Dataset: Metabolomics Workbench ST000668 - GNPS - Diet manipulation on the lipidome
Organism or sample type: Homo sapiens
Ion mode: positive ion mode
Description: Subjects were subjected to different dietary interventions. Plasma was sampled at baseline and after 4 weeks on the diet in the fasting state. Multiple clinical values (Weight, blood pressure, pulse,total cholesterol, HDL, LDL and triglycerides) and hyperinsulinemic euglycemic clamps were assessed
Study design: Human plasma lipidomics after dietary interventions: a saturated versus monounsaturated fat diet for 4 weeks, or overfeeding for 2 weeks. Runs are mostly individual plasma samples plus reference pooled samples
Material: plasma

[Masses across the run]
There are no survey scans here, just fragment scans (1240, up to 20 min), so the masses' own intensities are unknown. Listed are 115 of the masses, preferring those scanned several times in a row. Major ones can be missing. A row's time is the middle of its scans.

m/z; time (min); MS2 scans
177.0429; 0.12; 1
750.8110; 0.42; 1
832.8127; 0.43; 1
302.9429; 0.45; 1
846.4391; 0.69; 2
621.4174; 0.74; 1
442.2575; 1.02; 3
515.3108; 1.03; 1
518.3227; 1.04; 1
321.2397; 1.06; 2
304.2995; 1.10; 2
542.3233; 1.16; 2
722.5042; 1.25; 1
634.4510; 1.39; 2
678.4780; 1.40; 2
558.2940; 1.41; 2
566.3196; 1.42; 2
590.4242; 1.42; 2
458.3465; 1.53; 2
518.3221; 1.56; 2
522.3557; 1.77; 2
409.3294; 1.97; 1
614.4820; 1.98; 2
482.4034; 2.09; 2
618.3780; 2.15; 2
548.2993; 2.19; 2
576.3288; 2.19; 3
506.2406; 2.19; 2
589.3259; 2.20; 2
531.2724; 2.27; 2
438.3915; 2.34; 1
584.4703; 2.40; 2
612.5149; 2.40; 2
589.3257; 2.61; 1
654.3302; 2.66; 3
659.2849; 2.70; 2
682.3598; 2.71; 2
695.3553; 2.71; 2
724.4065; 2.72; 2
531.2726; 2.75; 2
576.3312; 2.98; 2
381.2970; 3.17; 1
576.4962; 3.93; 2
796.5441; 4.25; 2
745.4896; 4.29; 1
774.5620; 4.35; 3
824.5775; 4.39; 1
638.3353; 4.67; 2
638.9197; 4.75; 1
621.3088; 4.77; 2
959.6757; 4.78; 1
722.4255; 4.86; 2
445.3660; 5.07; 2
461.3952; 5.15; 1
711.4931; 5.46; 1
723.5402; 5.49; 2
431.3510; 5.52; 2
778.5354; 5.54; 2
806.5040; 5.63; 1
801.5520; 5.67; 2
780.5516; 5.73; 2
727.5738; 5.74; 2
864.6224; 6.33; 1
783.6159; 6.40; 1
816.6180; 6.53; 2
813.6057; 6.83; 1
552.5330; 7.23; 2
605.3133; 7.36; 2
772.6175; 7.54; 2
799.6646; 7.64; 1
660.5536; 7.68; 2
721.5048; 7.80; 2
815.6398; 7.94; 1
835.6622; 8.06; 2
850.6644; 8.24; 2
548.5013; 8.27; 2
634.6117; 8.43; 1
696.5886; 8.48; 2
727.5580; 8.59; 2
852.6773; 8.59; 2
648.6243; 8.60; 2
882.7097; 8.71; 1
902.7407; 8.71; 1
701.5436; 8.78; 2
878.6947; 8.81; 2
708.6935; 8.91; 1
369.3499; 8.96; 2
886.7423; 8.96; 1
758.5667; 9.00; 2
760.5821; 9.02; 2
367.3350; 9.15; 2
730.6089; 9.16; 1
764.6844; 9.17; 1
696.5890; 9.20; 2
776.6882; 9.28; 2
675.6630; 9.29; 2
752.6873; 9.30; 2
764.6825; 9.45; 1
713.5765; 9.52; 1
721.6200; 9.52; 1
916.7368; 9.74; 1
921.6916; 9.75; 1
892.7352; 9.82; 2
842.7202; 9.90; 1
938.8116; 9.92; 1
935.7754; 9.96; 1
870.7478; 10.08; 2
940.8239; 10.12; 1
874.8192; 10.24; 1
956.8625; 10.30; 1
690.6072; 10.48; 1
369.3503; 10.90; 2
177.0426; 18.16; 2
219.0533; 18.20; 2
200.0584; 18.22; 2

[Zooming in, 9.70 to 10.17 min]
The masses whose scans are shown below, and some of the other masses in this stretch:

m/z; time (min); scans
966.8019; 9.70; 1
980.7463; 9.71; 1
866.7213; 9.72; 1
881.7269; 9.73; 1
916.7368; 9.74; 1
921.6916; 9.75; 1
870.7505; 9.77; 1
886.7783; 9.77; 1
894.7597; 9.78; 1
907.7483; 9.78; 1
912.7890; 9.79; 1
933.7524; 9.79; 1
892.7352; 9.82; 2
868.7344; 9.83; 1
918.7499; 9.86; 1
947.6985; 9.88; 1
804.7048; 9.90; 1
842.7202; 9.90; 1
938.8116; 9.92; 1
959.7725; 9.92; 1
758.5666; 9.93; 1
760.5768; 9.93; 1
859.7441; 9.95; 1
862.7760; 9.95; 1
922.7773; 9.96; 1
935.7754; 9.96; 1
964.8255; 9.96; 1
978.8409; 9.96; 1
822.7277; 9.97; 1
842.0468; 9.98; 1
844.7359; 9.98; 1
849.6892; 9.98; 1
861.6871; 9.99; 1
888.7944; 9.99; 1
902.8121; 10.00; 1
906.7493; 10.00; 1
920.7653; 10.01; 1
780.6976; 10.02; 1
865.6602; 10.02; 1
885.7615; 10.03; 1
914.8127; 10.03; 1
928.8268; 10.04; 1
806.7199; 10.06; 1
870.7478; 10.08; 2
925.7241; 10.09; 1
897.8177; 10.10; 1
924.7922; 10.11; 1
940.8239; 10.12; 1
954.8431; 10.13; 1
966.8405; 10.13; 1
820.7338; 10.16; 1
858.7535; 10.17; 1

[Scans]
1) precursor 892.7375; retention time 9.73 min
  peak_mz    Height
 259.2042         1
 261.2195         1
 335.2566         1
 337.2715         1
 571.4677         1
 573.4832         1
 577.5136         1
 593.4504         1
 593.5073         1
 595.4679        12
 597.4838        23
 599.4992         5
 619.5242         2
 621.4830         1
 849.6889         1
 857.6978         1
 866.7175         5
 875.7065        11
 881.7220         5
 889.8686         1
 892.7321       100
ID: Composition C57H98NO6+; not identified further. Estimated probability 1.00. Class: Glycerolipids.
Annotated peaks: 261.2195 = C18H29O+ | 337.2715 = C21H37O3+ | 571.4677 = C37H63O4+ | 573.4832 = C37H65O4+ | 577.5136 = C37H69O4+ | 595.4679 = C39H63O4+ | 597.4838 = C39H65O4+ | 599.4992 = C39H67O4+ | 619.5242 = C39H71O5+ | 857.6978 = C57H93O5+ (loss of H2O + NH3) | 866.7175 = C55H96NO6+ (loss of C2H2) | 875.7065 = C57H95O6+ (loss of NH3) | 892.7321 = C57H98NO6+ (precursor)

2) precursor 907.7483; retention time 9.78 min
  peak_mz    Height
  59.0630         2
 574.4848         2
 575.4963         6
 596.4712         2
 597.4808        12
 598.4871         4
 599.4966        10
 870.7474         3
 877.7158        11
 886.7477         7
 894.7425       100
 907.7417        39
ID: Tentative composition C57H99N2O6+. This ion alone may not settle the call. Estimated probability 0.71.
Annotated peaks: 575.4963 = C32H67N2O6+ | 597.4808 = C34H65N2O6+ | 599.4966 = C34H67N2O6+ | 877.7158 = C56H95NO6+• | 894.7425 = C56H98N2O6+• | 907.7417 = C57H99N2O6+ (precursor)

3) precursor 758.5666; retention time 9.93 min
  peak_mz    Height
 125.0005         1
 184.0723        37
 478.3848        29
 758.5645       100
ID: Fragments are those of a phosphatidylcholine. Mass fits PC 34:2, C42H80NO8P, as [M+H]+.
Annotated peaks: 184.0723 = C5H15NO4P+ | 758.5645 = C42H81NO8P+ (precursor)

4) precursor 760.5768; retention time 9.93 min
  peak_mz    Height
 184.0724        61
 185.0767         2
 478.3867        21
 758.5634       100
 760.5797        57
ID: Composition C42H83NO8P+; not identified further.

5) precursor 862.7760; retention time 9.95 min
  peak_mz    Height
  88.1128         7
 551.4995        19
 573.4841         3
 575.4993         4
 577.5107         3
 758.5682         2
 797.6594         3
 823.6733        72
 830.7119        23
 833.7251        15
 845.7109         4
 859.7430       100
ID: Tentative composition C54H104NO6+. A better scan would help confirm this. Some main peaks are unassigned, so the spectrum may be mixed.

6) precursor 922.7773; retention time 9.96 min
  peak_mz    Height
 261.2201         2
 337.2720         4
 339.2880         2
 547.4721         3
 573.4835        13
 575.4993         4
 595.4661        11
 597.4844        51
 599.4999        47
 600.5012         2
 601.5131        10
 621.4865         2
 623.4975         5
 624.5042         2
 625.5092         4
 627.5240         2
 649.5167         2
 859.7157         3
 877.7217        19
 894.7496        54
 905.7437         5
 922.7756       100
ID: Tentative composition C59H104NO6+. Estimated probability 0.83.
Annotated peaks: 337.2720 = C21H37O3+ | 547.4721 = C35H63O4+ | 573.4835 = C37H65O4+ | 575.4993 = C37H67O4+ | 595.4661 = C39H63O4+ | 597.4844 = C39H65O4+ | 599.4999 = C39H67O4+ | 601.5131 = C39H69O4+ | 623.4975 = C41H67O4+ | 649.5167 = C43H69O4+ | 859.7157 = C57H95O5+ | 877.7217 = C57H97O6+ (loss of C2H7N) | 894.7496 = C57H100NO6+ (loss of C2H4) | 922.7756 = C59H104NO6+ (precursor)

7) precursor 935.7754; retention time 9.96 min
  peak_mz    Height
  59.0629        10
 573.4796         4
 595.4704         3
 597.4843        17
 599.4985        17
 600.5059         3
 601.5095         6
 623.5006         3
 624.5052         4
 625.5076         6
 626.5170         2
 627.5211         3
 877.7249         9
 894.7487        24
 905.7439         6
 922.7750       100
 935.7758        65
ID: Tentative composition C59H103N2O6+. This ion alone may not settle the call. Estimated probability 0.79.
Annotated peaks: 877.7249 = C57H97O6+ (loss of C2H6N2) | 894.7487 = C57H100NO6+ (loss of C2H3N) | 922.7750 = C58H102N2O6+• | 935.7758 = C59H103N2O6+ (precursor)

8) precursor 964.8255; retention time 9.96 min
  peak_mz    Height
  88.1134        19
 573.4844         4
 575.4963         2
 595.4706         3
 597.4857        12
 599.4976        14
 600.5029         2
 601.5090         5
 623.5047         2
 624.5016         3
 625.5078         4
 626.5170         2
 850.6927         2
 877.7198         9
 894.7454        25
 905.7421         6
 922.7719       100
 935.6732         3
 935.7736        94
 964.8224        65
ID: Tentative composition C62H110NO6+. A better scan would help confirm this. Some main peaks are unassigned, so the spectrum may be mixed.

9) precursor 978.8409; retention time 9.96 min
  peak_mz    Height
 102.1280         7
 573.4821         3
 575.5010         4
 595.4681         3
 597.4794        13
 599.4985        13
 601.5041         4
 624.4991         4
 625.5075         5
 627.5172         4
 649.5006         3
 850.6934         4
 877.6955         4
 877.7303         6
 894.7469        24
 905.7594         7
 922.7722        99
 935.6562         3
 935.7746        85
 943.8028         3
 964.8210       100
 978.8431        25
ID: Tentative composition C63H112NO6+. A better scan would help confirm this. Some main peaks are unassigned, so the spectrum may be mixed.

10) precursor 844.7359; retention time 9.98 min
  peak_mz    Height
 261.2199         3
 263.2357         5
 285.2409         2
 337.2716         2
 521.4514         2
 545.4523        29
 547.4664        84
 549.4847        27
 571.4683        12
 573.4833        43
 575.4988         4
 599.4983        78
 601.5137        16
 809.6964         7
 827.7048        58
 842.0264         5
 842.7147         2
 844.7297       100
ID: [M+NH4]+ of TG 50:4, C53H94O6 (rule-based lipid annotation). Sum composition; the individual chains are not resolved.
Annotated peaks: 263.2357 = C18H31O+ | 545.4523 = C35H61O4+ | 547.4664 = C35H63O4+ | 549.4847 = C35H65O4+ | 571.4683 = C37H63O4+ | 573.4833 = C37H65O4+ | 575.4988 = C37H67O4+ | 599.4983 = C39H67O4+ | 601.5137 = C39H69O4+ | 809.6964 = C53H93O5+ (loss of H2O + NH3) | 827.7048 = C53H95O6+ (loss of NH3) | 844.7297 = C53H98NO6+ (precursor)

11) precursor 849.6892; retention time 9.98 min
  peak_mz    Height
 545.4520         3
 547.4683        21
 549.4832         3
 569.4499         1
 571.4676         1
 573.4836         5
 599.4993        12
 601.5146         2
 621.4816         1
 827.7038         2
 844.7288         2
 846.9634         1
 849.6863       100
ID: Appears at about the same time as scan 10, and together they fit one molecule, C53H94O6, as [M+NH4]+ there and [M+Na]+ here. The ion is then C53H94NaO6+.
Annotated peaks: 569.4499 = C35H62NaO4+ | 849.6863 = C53H94NaO6+ (precursor)

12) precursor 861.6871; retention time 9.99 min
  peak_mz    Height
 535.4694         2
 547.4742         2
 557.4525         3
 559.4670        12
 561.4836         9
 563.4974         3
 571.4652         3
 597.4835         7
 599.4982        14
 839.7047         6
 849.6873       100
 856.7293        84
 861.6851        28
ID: Tentative composition C54H94NaO6+.

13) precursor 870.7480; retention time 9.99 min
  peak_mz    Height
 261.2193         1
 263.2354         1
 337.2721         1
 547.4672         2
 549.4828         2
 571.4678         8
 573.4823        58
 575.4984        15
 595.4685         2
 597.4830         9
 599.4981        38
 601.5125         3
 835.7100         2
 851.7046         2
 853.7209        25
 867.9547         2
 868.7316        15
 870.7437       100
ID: Formula only (level 4): ion C55H100NO6+; adduct uncertain.
Annotated peaks: 549.4828 = C35H65O4+ | 571.4678 = C37H63O4+ | 573.4823 = C37H65O4+ | 575.4984 = C37H67O4+ | 597.4830 = C39H65O4+ | 599.4981 = C39H67O4+ | 853.7209 = C55H97O6+ (loss of NH3) | 870.7437 = C55H100NO6+ (precursor)

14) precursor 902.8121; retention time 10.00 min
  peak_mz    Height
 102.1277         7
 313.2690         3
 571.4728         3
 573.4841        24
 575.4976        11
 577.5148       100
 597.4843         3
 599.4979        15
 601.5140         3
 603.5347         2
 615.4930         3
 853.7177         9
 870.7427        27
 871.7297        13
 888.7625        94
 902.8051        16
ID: Tentative composition C57H108NO6+.

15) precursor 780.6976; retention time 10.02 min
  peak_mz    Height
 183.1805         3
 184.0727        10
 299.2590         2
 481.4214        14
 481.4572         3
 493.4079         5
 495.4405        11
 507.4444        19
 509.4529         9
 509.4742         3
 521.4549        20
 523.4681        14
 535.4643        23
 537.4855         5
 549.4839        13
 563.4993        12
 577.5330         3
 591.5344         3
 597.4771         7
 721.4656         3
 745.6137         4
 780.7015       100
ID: Unknown.

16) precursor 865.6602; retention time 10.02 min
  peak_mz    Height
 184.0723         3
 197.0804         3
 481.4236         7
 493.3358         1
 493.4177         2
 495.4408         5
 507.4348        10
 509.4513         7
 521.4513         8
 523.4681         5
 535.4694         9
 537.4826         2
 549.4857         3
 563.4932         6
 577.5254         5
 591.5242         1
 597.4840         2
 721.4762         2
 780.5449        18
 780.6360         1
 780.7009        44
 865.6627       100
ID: Elutes with scan 10, and together they fit one molecule, C53H94O6, as [M+NH4]+ there and [M+K]+ here. So this ion is probably C53H94KO6+.
Annotated peaks: 197.0804 = C10H13O4+ | 481.4236 = C30H57O4+ | 493.4177 = C33H58K+ | 495.4408 = C31H59O4+ | 509.4513 = C32H61O4+ | 521.4513 = C33H61O4+ | 523.4681 = C33H63O4+ | 535.4694 = C34H63O4+ | 537.4826 = C34H65O4+ | 549.4857 = C35H65O4+ | 563.4932 = C38H68K+ | 780.7009 = C52H92O4+• | 865.6627 = C53H94KO6+ (precursor)

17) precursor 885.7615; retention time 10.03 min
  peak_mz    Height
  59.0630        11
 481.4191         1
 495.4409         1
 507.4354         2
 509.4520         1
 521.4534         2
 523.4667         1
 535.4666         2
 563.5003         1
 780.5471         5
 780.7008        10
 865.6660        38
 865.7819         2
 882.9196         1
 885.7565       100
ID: Tentative composition C55H101N2O6+. This ion alone may not settle the call.

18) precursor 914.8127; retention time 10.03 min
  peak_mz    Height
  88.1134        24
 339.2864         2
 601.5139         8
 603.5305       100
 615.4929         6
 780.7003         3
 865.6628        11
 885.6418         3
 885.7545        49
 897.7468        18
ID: Tentative composition C58H108NO6+. A better scan would help confirm this.

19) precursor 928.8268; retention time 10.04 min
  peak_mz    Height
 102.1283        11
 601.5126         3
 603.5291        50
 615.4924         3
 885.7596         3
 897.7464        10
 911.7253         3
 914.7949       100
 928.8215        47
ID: Tentative composition C59H110NO6+. A better scan would help confirm this.

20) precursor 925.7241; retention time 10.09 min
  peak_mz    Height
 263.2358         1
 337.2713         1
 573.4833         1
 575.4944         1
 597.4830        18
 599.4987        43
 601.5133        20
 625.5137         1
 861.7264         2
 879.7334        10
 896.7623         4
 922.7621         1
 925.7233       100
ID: Tentative composition C59H98NaO6+.

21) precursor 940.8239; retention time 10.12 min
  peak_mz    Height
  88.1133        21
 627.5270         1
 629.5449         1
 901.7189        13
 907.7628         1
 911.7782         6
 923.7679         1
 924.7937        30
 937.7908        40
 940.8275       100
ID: Tentative composition C60H110NO6+. A better scan would help confirm this.

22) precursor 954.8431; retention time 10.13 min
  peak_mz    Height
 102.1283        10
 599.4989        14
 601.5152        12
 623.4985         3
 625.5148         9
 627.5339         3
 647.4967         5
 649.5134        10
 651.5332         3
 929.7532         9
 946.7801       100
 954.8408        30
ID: Tentative composition C61H112NO6+. A better scan would help confirm this. Some main peaks are unassigned, so the spectrum may be mixed.

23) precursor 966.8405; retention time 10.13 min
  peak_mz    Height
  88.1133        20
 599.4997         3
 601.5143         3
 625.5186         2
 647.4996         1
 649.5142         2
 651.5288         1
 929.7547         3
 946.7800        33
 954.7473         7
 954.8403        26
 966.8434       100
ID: Tentative composition C62H112NO6+. A better scan would help confirm this.

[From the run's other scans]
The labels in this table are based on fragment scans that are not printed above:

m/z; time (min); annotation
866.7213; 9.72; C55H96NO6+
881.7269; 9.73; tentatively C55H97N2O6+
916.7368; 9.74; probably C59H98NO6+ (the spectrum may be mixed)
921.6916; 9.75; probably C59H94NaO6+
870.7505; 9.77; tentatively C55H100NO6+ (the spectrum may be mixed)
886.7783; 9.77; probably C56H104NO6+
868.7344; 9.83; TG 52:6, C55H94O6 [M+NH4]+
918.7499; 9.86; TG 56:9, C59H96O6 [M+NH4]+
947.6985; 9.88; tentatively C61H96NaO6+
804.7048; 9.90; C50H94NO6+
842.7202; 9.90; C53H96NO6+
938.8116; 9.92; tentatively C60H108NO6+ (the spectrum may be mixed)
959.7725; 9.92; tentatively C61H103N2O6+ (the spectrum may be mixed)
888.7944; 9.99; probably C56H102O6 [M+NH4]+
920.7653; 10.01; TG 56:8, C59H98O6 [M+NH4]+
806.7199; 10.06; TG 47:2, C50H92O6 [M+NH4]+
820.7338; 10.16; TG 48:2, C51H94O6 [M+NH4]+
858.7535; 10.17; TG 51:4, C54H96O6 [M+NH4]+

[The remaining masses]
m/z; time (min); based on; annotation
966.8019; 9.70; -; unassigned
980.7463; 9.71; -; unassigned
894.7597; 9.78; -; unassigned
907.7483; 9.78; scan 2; tentatively C57H99N2O6+
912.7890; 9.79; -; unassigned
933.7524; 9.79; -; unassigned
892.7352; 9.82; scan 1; C57H98NO6+
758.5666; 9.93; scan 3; PC 34:2, C42H80NO8P [M+H]+
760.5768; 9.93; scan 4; probably C42H83NO8P+
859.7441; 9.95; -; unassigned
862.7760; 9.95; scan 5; tentatively C54H104NO6+ (the spectrum may be mixed)
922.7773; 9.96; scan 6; tentatively C59H104NO6+
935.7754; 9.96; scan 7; tentatively C59H103N2O6+
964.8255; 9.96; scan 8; tentatively C62H110NO6+ (the spectrum may be mixed)
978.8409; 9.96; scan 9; tentatively C63H112NO6+ (the spectrum may be mixed)
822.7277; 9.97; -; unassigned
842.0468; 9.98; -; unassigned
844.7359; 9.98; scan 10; TG 50:4, C53H94O6 [M+NH4]+
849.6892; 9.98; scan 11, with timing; probably [M+Na]+ of the molecule that gives 844.7359 (TG 50:4)
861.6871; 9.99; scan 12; tentatively C54H94NaO6+
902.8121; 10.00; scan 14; tentatively C57H108NO6+
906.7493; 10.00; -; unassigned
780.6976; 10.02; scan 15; unassigned
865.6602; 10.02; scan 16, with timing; probably [M+K]+ of the molecule that gives 844.7359 (TG 50:4)
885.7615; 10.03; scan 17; tentatively C55H101N2O6+
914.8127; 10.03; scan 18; tentatively C58H108NO6+
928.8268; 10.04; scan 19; tentatively C59H110NO6+
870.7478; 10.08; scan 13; C55H100NO6+
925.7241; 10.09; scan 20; tentatively C59H98NaO6+
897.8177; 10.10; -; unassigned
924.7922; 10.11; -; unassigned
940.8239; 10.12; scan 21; tentatively C60H110NO6+
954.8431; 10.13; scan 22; tentatively C61H112NO6+ (the spectrum may be mixed)
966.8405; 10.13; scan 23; tentatively C62H112NO6+

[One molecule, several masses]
- At 9.98 min, 3 masses probably come from one molecule, TG 50:4 (C53H94O6): 844.7359 [M+NH4]+, 849.6892 [M+Na]+ and 865.6602 [M+K]+.